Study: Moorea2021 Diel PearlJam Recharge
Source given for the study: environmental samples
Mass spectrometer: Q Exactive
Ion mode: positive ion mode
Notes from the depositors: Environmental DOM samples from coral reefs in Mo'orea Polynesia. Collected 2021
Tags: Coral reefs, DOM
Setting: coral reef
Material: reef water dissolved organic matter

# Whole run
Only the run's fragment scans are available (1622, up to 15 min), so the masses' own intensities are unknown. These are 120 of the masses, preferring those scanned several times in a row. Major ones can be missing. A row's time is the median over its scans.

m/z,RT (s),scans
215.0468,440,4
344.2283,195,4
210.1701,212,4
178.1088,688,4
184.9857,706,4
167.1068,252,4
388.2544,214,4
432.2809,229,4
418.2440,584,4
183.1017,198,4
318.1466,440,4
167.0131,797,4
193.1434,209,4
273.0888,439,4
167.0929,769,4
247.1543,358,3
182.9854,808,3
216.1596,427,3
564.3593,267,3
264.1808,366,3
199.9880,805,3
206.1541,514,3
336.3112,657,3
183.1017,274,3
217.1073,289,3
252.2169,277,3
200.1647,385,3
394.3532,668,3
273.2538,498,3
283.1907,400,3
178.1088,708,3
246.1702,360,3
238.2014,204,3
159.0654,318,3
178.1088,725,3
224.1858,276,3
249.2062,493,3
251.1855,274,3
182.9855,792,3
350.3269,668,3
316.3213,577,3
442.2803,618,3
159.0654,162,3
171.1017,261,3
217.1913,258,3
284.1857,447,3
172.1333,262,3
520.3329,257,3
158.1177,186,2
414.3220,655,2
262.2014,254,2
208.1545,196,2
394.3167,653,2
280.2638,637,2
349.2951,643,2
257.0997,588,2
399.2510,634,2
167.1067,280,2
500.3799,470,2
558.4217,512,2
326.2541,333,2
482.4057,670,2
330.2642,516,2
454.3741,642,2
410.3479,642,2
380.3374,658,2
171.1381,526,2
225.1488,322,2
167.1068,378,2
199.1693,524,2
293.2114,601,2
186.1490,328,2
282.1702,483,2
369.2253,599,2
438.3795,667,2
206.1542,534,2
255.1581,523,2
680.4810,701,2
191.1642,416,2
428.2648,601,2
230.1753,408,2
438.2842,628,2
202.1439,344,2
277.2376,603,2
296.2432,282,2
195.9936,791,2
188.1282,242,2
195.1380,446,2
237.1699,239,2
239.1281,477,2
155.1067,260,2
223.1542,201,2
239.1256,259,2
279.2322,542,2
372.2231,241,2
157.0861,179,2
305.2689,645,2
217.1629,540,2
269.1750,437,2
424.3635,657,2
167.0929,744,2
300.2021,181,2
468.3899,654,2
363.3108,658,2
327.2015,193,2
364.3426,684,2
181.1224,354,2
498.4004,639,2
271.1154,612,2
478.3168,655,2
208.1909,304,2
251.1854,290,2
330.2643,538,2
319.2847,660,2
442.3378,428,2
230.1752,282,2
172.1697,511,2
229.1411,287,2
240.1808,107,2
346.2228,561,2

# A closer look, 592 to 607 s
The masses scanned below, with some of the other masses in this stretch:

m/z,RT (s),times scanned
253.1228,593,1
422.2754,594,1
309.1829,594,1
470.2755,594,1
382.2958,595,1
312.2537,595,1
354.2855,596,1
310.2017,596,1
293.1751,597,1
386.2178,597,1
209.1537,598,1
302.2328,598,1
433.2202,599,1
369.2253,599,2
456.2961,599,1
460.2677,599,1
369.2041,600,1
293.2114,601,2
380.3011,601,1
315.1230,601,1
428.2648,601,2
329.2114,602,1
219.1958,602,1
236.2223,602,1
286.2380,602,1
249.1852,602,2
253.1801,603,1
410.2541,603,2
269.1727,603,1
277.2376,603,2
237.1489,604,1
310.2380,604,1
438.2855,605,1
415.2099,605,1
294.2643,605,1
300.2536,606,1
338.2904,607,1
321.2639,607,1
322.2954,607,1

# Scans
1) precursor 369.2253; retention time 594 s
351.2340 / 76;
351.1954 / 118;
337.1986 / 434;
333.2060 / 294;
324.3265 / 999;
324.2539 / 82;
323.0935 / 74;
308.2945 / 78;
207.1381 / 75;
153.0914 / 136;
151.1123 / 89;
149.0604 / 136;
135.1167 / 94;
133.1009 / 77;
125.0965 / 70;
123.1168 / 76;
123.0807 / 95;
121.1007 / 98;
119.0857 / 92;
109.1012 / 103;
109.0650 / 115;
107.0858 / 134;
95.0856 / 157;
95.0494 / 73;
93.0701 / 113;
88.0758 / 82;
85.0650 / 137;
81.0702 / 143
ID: Ion C18H34NaO6+, likely [M+Na]+ of C18H34O6; structure open. A better scan would help confirm this.
Peaks: m/z 337.1986 C17H30NaO5+ loss of CH4O; m/z 153.0914 C9H13O2+; m/z 151.1123 C10H15O+; m/z 149.0604 C9H9O2+; m/z 135.1167 C10H15+; m/z 133.1009 C10H13+; m/z 125.0965 C8H13O+; m/z 123.1168 C9H15+; m/z 123.0807 C8H11O+; m/z 121.1007 C9H13+; m/z 119.0857 C9H11+; m/z 109.1012 C8H13+; m/z 109.0650 C7H9O+; m/z 107.0858 C8H11+; m/z 95.0856 C7H11+; m/z 95.0494 C6H7O+; m/z 93.0701 C7H9+; m/z 85.0650 C5H9O+; m/z 81.0702 C6H9+

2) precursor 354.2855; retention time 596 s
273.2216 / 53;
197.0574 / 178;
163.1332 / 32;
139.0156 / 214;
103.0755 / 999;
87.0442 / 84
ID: Ion C17H40NO6+, likely [M+NH4]+ of C17H36O6; structure open.
Ranked candidates for C17H36O6 [M+NH4]+: CCCCOCCOCCOCOCCOCCOCCCC (0.48); CC(C)COCCOCCOCOCCOCCOCC(C)C (0.12); other (0.40)
Peaks: m/z 103.0755 C5H11O2+; m/z 87.0442 C4H7O2+

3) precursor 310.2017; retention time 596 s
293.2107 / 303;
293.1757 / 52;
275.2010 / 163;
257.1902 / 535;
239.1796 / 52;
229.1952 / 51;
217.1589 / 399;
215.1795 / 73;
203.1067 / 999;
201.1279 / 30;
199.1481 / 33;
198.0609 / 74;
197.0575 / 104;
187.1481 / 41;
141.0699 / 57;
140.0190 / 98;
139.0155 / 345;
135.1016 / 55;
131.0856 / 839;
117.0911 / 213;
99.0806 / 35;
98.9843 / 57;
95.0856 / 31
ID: Ion C17H28NO4+, likely [M+NH4]+ of C17H24O4; structure open. Much of the strong signal is not assigned to this ion.

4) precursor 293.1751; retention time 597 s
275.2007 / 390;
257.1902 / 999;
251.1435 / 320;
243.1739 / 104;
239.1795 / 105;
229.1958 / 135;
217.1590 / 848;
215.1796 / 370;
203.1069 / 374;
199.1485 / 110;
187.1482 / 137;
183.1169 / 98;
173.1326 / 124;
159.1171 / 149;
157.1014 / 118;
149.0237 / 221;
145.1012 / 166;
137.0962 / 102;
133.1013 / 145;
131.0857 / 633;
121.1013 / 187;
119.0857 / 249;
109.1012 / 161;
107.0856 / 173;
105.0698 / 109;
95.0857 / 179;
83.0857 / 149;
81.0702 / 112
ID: Comes out with scan 3, and together they fit one molecule, C17H24O4, as [M+NH4]+ there and [M+H]+ here. So this ion is probably C17H25O4+.
Peaks: m/z 217.1590 C15H21O+ loss of C2H4O3; m/z 215.1796 C16H23+ loss of CH2O4; m/z 203.1069 C13H15O2+ loss of C4H10O2; m/z 199.1485 C15H19+ loss of C2H6O4; m/z 187.1482 C14H19+; m/z 183.1169 C14H15+; m/z 173.1326 C13H17+; m/z 159.1171 C12H15+; m/z 157.1014 C12H13+; m/z 149.0237 C8H5O3+; m/z 145.1012 C11H13+; m/z 137.0962 C9H13O+; m/z 133.1013 C10H13+; m/z 131.0857 C10H11+; m/z 121.1013 C9H13+; m/z 119.0857 C9H11+; m/z 109.1012 C8H13+; m/z 107.0856 C8H11+; m/z 105.0698 C8H9+; m/z 95.0857 C7H11+; m/z 83.0857 C6H11+; m/z 81.0702 C6H9+

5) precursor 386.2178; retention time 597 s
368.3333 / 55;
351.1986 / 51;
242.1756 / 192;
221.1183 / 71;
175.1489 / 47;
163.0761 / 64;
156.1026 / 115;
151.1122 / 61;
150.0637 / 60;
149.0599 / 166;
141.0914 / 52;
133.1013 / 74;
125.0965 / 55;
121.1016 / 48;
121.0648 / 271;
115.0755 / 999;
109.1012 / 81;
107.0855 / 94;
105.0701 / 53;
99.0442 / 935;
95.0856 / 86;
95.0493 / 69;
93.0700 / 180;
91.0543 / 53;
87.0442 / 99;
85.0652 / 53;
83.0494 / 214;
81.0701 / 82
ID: Best ion formula, uncertain: C19H32NO7+.
Peaks: m/z 242.1756 C13H24NO3+; m/z 221.1183 C13H17O3+; m/z 175.1489 C13H19+; m/z 163.0761 C10H11O2+; m/z 156.1026 C8H14NO2+; m/z 151.1122 C10H15O+; m/z 149.0599 C9H9O2+; m/z 141.0914 C8H13O2+; m/z 133.1013 C10H13+; m/z 125.0965 C8H13O+; m/z 121.1016 C9H13+; m/z 121.0648 C8H9O+; m/z 115.0755 C6H11O2+; m/z 109.1012 C8H13+; m/z 107.0855 C8H11+; m/z 105.0701 C8H9+; m/z 99.0442 C5H7O2+; m/z 95.0856 C7H11+; m/z 95.0493 C6H7O+; m/z 93.0700 C7H9+; m/z 91.0543 C7H7+; m/z 87.0442 C4H7O2+; m/z 85.0652 C5H9O+; m/z 83.0494 C5H7O+; m/z 81.0701 C6H9+

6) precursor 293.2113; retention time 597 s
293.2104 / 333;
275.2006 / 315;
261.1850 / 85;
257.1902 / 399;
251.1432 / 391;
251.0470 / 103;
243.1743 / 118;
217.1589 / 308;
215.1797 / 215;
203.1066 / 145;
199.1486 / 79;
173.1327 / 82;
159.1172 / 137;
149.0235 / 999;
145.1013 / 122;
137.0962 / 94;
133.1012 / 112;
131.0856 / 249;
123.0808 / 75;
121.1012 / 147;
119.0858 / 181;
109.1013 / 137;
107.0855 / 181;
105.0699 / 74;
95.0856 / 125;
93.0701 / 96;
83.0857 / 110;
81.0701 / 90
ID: Ion C18H29O3+, likely [M+H]+ of C18H28O3; structure open.
Peaks: m/z 293.2104 C18H29O3+ (precursor); m/z 275.2006 C18H27O2+ loss of H2O; m/z 261.1850 C17H25O2+ loss of CH4O; m/z 257.1902 C18H25O+ loss of 2 H2O; m/z 243.1743 C17H23O+; m/z 217.1589 C15H21O+ loss of C3H8O2; m/z 215.1797 C16H23+ loss of C2H6O3; m/z 199.1486 C15H19+; m/z 173.1327 C13H17+; m/z 159.1172 C12H15+; m/z 145.1013 C11H13+; m/z 137.0962 C9H13O+; m/z 133.1012 C10H13+; m/z 131.0856 C10H11+; m/z 123.0808 C8H11O+; m/z 121.1012 C9H13+; m/z 119.0858 C9H11+; m/z 109.1013 C8H13+; m/z 107.0855 C8H11+; m/z 105.0699 C8H9+; m/z 95.0856 C7H11+; m/z 93.0701 C7H9+; m/z 83.0857 C6H11+; m/z 81.0701 C6H9+

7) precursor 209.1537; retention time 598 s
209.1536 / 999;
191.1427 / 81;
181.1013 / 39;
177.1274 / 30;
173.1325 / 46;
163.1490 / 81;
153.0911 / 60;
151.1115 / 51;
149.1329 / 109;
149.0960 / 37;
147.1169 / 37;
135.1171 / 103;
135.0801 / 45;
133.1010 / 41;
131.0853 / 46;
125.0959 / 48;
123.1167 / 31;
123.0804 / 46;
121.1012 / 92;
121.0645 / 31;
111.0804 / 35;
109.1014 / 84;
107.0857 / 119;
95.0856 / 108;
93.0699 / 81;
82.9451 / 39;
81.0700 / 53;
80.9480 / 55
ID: The ion is C13H21O2+.
Peaks: m/z 209.1536 C13H21O2+ (precursor); m/z 191.1427 C13H19O+ loss of H2O; m/z 177.1274 C12H17O+ loss of CH4O; m/z 173.1325 C13H17+ loss of 2 H2O; m/z 163.1490 C12H19+ loss of CH2O2; m/z 153.0911 C9H13O2+ loss of C4H8; m/z 151.1115 C10H15O+ loss of C3H6O; m/z 149.1329 C11H17+ loss of C2H4O2; m/z 149.0960 C10H13O+ loss of C3H8O; m/z 147.1169 C11H15+ loss of C2H6O2; m/z 135.1171 C10H15+ loss of C3H6O2; m/z 135.0801 C9H11O+ loss of C4H10O; m/z 133.1010 C10H13+ loss of C3H8O2; m/z 131.0853 C10H11+; m/z 125.0959 C8H13O+ loss of C5H8O; m/z 123.1167 C9H15+ loss of C4H6O2; m/z 123.0804 C8H11O+ loss of C5H10O; m/z 121.1012 C9H13+ loss of C4H8O2; m/z 121.0645 C8H9O+ loss of C5H12O; m/z 111.0804 C7H11O+ loss of C6H10O; m/z 109.1014 C8H13+; m/z 107.0857 C8H11+; m/z 95.0856 C7H11+; m/z 93.0699 C7H9+; m/z 81.0700 C6H9+

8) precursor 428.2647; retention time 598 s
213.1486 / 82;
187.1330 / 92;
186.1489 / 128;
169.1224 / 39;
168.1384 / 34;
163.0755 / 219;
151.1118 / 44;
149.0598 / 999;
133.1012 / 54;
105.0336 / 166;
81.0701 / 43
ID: Best ion formula, uncertain: C22H38NO7+.
Peaks: m/z 213.1486 C12H21O3+; m/z 187.1330 C10H19O3+; m/z 186.1489 C10H20NO2+; m/z 163.0755 C10H11O2+; m/z 151.1118 C10H15O+; m/z 149.0598 C9H9O2+; m/z 133.1012 C10H13+; m/z 105.0336 C7H5O+; m/z 81.0701 C6H9+

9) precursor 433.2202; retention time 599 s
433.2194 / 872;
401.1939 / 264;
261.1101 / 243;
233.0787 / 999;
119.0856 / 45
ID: Ion C22H34NaO7+, likely [M+Na]+ of C22H34O7; structure open.
Ranked candidates for C22H34O7 [M+Na]+: COCOc1cc(COC)cc2c1OC1(C)CC(O)C(OCOC)C(C)(C)C1C2 (0.32); other (0.68)
Peaks: m/z 433.2194 C22H34NaO7+ (precursor); m/z 401.1939 C21H30NaO6+ loss of CH4O; m/z 261.1101 C13H18NaO4+; m/z 233.0787 C11H14NaO4+; m/z 119.0856 C9H11+

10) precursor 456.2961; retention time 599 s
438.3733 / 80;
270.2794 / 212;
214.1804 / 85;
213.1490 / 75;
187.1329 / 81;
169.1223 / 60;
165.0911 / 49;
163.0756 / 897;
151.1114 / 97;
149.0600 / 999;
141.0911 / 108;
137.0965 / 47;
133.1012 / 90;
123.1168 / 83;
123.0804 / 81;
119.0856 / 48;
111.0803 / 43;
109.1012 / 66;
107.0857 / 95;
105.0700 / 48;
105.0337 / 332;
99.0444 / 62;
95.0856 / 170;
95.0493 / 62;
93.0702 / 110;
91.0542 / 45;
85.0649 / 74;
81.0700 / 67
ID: Best ion formula, uncertain: C24H42NO7+.
Peaks: m/z 270.2794 C17H36NO+; m/z 214.1804 C12H24NO2+; m/z 213.1490 C12H21O3+; m/z 187.1329 C10H19O3+; m/z 169.1223 C10H17O2+; m/z 165.0911 C10H13O2+; m/z 163.0756 C10H11O2+; m/z 151.1114 C10H15O+; m/z 149.0600 C9H9O2+; m/z 141.0911 C8H13O2+; m/z 137.0965 C9H13O+; m/z 133.1012 C10H13+; m/z 123.1168 C9H15+; m/z 123.0804 C8H11O+; m/z 119.0856 C9H11+; m/z 111.0803 C7H11O+; m/z 109.1012 C8H13+; m/z 107.0857 C8H11+; m/z 105.0700 C8H9+; m/z 105.0337 C7H5O+; m/z 99.0444 C5H7O2+; m/z 95.0856 C7H11+; m/z 95.0493 C6H7O+; m/z 93.0702 C7H9+; m/z 91.0542 C7H7+; m/z 85.0649 C5H9O+; m/z 81.0700 C6H9+

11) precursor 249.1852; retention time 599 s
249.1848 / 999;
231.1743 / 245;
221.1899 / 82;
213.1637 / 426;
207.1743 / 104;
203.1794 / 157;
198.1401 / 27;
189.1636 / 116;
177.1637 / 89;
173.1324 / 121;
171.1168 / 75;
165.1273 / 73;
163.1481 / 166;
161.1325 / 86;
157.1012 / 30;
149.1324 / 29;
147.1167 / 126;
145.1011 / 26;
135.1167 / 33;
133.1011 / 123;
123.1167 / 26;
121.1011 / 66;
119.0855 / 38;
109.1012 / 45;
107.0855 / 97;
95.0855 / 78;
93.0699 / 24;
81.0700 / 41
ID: The ion is C16H25O2+.
Peaks: m/z 249.1848 C16H25O2+ (precursor); m/z 231.1743 C16H23O+ loss of H2O; m/z 221.1899 C15H25O+ loss of CO; m/z 213.1637 C16H21+ loss of 2 H2O; m/z 207.1743 C14H23O+ loss of C2H2O; m/z 203.1794 C15H23+ loss of CH2O2; m/z 189.1636 C14H21+ loss of C2H4O2; m/z 177.1637 C13H21+ loss of C3H4O2; m/z 173.1324 C13H17+ loss of C3H8O2; m/z 171.1168 C13H15+; m/z 165.1273 C11H17O+ loss of C5H8O; m/z 163.1481 C12H19+ loss of C4H6O2; m/z 161.1325 C12H17+ loss of C4H8O2; m/z 149.1324 C11H17+; m/z 147.1167 C11H15+; m/z 145.1011 C11H13+; m/z 135.1167 C10H15+; m/z 133.1011 C10H13+; m/z 123.1167 C9H15+; m/z 121.1011 C9H13+; m/z 119.0855 C9H11+; m/z 109.1012 C8H13+; m/z 107.0855 C8H11+; m/z 95.0855 C7H11+; m/z 93.0699 C7H9+; m/z 81.0700 C6H9+

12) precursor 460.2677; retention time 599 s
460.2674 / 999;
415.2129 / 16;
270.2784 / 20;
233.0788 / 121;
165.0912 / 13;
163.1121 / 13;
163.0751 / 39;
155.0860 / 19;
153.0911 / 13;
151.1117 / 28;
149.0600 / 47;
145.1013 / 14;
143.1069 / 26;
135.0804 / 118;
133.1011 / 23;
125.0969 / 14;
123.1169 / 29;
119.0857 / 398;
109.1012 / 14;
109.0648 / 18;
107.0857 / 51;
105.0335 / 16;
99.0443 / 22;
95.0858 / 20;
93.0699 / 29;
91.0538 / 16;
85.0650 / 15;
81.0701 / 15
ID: By mass alone: 151.1117 C10H15O+, 143.1069 C8H15O2+, 135.0804 C9H11O+, 133.1011 C10H13+, 123.1169 C9H15+, 119.0857 C9H11+, 107.0857 C8H11+, 99.0443 C5H7O2+, 93.0699 C7H9+. Candidate ion formulas, none certain: C24H39NNaO6+ 0.18.

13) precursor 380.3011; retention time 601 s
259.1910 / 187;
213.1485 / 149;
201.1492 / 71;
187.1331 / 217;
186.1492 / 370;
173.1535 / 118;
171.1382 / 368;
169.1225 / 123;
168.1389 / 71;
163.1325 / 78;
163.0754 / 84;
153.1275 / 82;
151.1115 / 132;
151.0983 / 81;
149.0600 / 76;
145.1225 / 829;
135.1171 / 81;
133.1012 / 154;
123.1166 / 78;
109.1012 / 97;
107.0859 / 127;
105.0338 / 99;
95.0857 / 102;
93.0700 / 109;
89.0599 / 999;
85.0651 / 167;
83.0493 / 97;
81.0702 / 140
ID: Best ion formula, uncertain: C19H42NO6+.
Peaks: m/z 201.1492 C11H21O3+; m/z 187.1331 C10H19O3+; m/z 186.1492 C10H20NO2+; m/z 173.1535 C10H21O2+; m/z 171.1382 C10H19O2+; m/z 169.1225 C10H17O2+; m/z 168.1389 C10H18NO+; m/z 163.1325 C8H19O3+; m/z 163.0754 C10H11O2+; m/z 153.1275 C10H17O+; m/z 151.1115 C10H15O+; m/z 149.0600 C9H9O2+; m/z 145.1225 C8H17O2+; m/z 135.1171 C10H15+; m/z 133.1012 C10H13+; m/z 123.1166 C9H15+; m/z 109.1012 C8H13+; m/z 107.0859 C8H11+; m/z 105.0338 C7H5O+; m/z 95.0857 C7H11+; m/z 93.0700 C7H9+; m/z 89.0599 C4H9O2+; m/z 85.0651 C5H9O+; m/z 83.0493 C5H7O+; m/z 81.0702 C6H9+

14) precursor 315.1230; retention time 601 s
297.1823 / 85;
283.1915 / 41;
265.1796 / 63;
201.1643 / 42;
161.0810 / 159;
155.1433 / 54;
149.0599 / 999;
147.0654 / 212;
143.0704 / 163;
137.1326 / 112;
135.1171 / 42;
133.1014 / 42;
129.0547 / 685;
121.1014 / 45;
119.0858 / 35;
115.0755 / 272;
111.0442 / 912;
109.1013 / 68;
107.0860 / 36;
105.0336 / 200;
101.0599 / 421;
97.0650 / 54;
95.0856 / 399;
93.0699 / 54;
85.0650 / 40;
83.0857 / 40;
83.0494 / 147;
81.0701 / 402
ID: Likely Diethylene glycol dibenzoate, O=C(OCCOCCOC(=O)c1ccccc1)c1ccccc1 or a close isomer (C18H18O5, [M+H]+).
Ranked candidates for C18H18O5 [M+H]+: Diethylene glycol dibenzoate, O=C(OCCOCCOC(=O)c1ccccc1)c1ccccc1 (0.25); other (0.75)
Peaks: m/z 161.0810 C7H13O4+; m/z 149.0599 C9H9O2+; m/z 147.0654 C6H11O4+; m/z 143.0704 C7H11O3+; m/z 135.1171 C10H15+; m/z 133.1014 C10H13+; m/z 129.0547 C6H9O3+; m/z 121.1014 C9H13+; m/z 115.0755 C6H11O2+; m/z 111.0442 C6H7O2+; m/z 109.1013 C8H13+; m/z 105.0336 C7H5O+; m/z 101.0599 C5H9O2+; m/z 97.0650 C6H9O+; m/z 95.0856 C7H11+; m/z 93.0699 C7H9+; m/z 85.0650 C5H9O+; m/z 83.0857 C6H11+; m/z 83.0494 C5H7O+; m/z 81.0701 C6H9+

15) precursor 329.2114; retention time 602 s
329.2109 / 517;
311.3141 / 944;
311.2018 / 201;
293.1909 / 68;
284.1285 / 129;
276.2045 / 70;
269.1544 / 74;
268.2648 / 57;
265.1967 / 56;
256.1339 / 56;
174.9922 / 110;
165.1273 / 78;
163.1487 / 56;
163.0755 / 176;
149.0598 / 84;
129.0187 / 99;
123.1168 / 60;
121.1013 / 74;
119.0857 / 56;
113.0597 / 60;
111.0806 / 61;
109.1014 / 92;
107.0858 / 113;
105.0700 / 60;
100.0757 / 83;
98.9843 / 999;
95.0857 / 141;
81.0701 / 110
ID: Best ion formula, uncertain: C21H29O3+. Much of the strong signal is not assigned to this ion.

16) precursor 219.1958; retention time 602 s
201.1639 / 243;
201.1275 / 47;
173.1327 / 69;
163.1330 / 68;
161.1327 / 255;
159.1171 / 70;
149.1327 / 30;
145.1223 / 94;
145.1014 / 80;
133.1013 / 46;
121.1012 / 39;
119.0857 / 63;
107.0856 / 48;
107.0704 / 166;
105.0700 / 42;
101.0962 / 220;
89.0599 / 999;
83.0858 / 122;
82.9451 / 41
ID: Tentatively 1-[2-(2-butoxyethoxy)ethoxy]butane, CCCCOCCOCCOCCCC or a related isomer (C12H26O3, [M+H]+). Class: Organooxygen compounds.
Peaks: m/z 163.1330 C8H19O3+ loss of C4H8; m/z 145.1223 C8H17O2+ loss of C4H10O; m/z 107.0856 C8H11+; m/z 107.0704 C4H11O3+; m/z 101.0962 C6H13O+; m/z 83.0858 C6H11+

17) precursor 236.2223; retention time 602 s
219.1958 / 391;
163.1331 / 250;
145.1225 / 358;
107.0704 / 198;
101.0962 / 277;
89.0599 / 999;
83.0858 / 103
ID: Elutes with scan 16, and together they fit one molecule, C12H26O3, as [M+H]+ there and [M+NH4]+ here. Likely 1-[2-(2-butoxyethoxy)ethoxy]butane, CCCCOCCOCCOCCCC (C12H26O3, [M+NH4]+). Class: Organooxygen compounds.
Ranked candidates for C12H26O3 [M+NH4]+: 1-[2-(2-butoxyethoxy)ethoxy]butane, CCCCOCCOCCOCCCC (0.80); other (0.20)
Peaks: m/z 219.1958 C12H27O3+ loss of NH3; m/z 163.1331 C8H19O3+ loss of C4H11N; m/z 107.0704 C4H11O3+; m/z 101.0962 C6H13O+; m/z 83.0858 C6H11+

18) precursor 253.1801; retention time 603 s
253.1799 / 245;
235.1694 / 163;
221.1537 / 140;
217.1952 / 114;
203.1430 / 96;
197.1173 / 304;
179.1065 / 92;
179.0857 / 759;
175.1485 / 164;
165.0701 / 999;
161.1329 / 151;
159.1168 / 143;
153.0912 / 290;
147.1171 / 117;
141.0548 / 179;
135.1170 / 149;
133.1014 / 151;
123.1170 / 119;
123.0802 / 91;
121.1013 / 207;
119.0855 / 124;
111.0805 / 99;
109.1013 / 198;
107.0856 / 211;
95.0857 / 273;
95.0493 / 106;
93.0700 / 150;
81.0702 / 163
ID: Ion C15H25O3+, likely [M+H]+ of C15H24O3; structure open.
Peaks: m/z 253.1799 C15H25O3+ (precursor); m/z 235.1694 C15H23O2+ loss of H2O; m/z 221.1537 C14H21O2+ loss of CH4O; m/z 203.1430 C14H19O+; m/z 197.1173 C11H17O3+ loss of C4H8; m/z 179.1065 C11H15O2+ loss of C4H10O; m/z 175.1485 C13H19+ loss of C2H6O3; m/z 161.1329 C12H17+ loss of C3H8O3; m/z 159.1168 C12H15+; m/z 153.0912 C9H13O2+; m/z 147.1171 C11H15+; m/z 141.0548 C7H9O3+; m/z 135.1170 C10H15+; m/z 133.1014 C10H13+; m/z 123.1170 C9H15+; m/z 123.0802 C8H11O+; m/z 121.1013 C9H13+; m/z 119.0855 C9H11+; m/z 111.0805 C7H11O+; m/z 109.1013 C8H13+; m/z 107.0856 C8H11+; m/z 95.0857 C7H11+; m/z 95.0493 C6H7O+; m/z 93.0700 C7H9+; m/z 81.0702 C6H9+

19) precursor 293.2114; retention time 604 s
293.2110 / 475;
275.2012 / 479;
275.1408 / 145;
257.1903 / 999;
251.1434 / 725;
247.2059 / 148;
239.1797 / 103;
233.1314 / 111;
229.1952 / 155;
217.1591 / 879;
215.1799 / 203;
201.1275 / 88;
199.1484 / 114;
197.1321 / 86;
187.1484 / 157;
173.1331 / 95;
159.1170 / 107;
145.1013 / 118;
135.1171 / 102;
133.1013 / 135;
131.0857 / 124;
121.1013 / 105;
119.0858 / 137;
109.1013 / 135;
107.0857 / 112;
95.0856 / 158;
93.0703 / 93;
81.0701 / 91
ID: The ion is C18H29O3+.
Peaks: m/z 293.2110 C18H29O3+ (precursor); m/z 275.2012 C18H27O2+ loss of H2O; m/z 257.1903 C18H25O+ loss of 2 H2O; m/z 247.2059 C17H27O+ loss of CH2O2; m/z 239.1797 C18H23+ loss of 3 H2O; m/z 229.1952 C17H25+ loss of CH2O2 + H2O; m/z 217.1591 C15H21O+ loss of C3H8O2; m/z 215.1799 C16H23+ loss of C2H6O3; m/z 199.1484 C15H19+; m/z 197.1321 C15H17+; m/z 187.1484 C14H19+; m/z 173.1331 C13H17+; m/z 159.1170 C12H15+; m/z 145.1013 C11H13+; m/z 135.1171 C10H15+; m/z 133.1013 C10H13+; m/z 131.0857 C10H11+; m/z 121.1013 C9H13+; m/z 119.0858 C9H11+; m/z 109.1013 C8H13+; m/z 107.0857 C8H11+; m/z 95.0856 C7H11+; m/z 93.0703 C7H9+; m/z 81.0701 C6H9+

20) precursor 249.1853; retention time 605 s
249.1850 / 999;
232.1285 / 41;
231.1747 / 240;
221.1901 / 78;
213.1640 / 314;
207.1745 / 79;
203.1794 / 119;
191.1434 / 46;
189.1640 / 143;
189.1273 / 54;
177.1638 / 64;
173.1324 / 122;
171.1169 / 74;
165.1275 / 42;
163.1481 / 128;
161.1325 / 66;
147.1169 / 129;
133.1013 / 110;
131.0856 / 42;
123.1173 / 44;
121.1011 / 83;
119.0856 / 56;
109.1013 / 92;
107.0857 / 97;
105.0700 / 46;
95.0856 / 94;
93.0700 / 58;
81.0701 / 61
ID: The ion is C16H25O2+.
Peaks: m/z 249.1850 C16H25O2+ (precursor); m/z 231.1747 C16H23O+ loss of H2O; m/z 221.1901 C15H25O+ loss of CO; m/z 213.1640 C16H21+ loss of 2 H2O; m/z 207.1745 C14H23O+ loss of C2H2O; m/z 203.1794 C15H23+ loss of CH2O2; m/z 191.1434 C13H19O+ loss of C3H6O; m/z 189.1640 C14H21+ loss of C2H4O2; m/z 189.1273 C13H17O+ loss of C3H8O; m/z 177.1638 C13H21+ loss of C3H4O2; m/z 173.1324 C13H17+ loss of C3H8O2; m/z 171.1169 C13H15+; m/z 165.1275 C11H17O+ loss of C5H8O; m/z 163.1481 C12H19+ loss of C4H6O2; m/z 161.1325 C12H17+ loss of C4H8O2; m/z 147.1169 C11H15+; m/z 133.1013 C10H13+; m/z 131.0856 C10H11+; m/z 123.1173 C9H15+; m/z 121.1011 C9H13+; m/z 119.0856 C9H11+; m/z 109.1013 C8H13+; m/z 107.0857 C8H11+; m/z 105.0700 C8H9+; m/z 95.0856 C7H11+; m/z 93.0700 C7H9+; m/z 81.0701 C6H9+

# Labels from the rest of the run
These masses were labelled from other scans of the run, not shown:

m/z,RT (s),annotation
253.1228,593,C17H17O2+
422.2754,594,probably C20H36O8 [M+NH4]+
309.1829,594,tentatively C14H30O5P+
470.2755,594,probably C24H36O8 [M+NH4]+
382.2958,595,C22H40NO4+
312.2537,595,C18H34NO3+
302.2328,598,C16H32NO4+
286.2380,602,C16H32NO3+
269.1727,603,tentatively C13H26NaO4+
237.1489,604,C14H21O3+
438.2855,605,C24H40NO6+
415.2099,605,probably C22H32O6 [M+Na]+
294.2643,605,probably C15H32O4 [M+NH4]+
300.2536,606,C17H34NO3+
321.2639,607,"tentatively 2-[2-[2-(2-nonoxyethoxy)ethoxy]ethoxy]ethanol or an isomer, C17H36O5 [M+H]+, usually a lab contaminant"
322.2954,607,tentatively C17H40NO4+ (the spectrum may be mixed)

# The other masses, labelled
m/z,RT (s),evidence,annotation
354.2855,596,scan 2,probably C17H36O6 [M+NH4]+
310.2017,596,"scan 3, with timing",probably [M+NH4]+ of the molecule that gives 293.1751 (C17H24O4)
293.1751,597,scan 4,probably C17H24O4 [M+H]+
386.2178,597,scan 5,tentatively C19H32NO7+
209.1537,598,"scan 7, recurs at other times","C13H21O2+ (perhaps background, or a peak's tail)"
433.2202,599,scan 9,probably C22H34O7 [M+Na]+
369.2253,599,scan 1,probably C18H34O6 [M+Na]+
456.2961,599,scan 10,tentatively C24H42NO7+
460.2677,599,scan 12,unassigned
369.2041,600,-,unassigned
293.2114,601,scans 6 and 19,probably C18H28O3 [M+H]+
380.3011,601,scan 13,tentatively C19H42NO6+
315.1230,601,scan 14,"likely Diethylene glycol dibenzoate or an isomer, C18H18O5 [M+H]+, usually a lab contaminant"
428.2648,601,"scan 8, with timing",probably [M+NH4]+ of the molecule that gives 433.2202 (C22H34O7)
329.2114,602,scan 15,tentatively C21H29O3+ (the spectrum may be mixed)
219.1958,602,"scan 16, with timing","probably [M+H]+ of the molecule that gives 236.2223 (likely 1-[2-(2-butoxyethoxy)ethoxy]butane), usually a lab contaminant"
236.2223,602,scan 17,"likely 1-[2-(2-butoxyethoxy)ethoxy]butane, C12H26O3 [M+NH4]+, usually a lab contaminant"
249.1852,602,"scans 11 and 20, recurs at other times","C16H25O2+ (perhaps background, or a peak's tail)"
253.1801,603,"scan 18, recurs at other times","probably C15H24O3 [M+H]+ (perhaps background, or a peak's tail)"
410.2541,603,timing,probably [M+NH4]+ of the molecule that gives 415.2099 (C22H32O6)
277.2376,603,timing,probably [M+H]+ of the molecule that gives 294.2643 (C15H32O4)
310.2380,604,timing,probably [M+NH4]+ of the molecule that gives 293.2114 (C18H28O3)
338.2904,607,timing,"probably [M+NH4]+ of the molecule that gives 321.2639 (C17H36O5), usually a lab contaminant"

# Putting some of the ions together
- At 597 s, 2 masses probably come from one molecule, C17H24O4: 293.1751 [M+H]+ and 310.2017 [M+NH4]+.
- At 599 s, 2 masses probably come from one molecule, C22H34O7: 433.2202 [M+Na]+ and 428.2648 [M+NH4]+.
- At 601 s, 2 masses probably come from one molecule, C18H28O3: 293.2114 [M+H]+ and 310.2380 [M+NH4]+.
- At 602 s, 2 masses probably come from one molecule, likely 1-[2-(2-butoxyethoxy)ethoxy]butane (C12H26O3), usually a lab contaminant: 236.2223 [M+NH4]+ and 219.1958 [M+H]+.
- At 605 s, 2 masses probably come from one molecule, C22H32O6: 415.2099 [M+Na]+ and 410.2541 [M+NH4]+.
- At 605 s, 2 masses probably come from one molecule, C15H32O4: 294.2643 [M+NH4]+ and 277.2376 [M+H]+.
- At 607 s, 2 masses probably come from one molecule, tentatively 2-[2-[2-(2-nonoxyethoxy)ethoxy]ethoxy]ethanol or an isomer (C17H36O5), usually a lab contaminant: 321.2639 [M+H]+ and 338.2904 [M+NH4]+.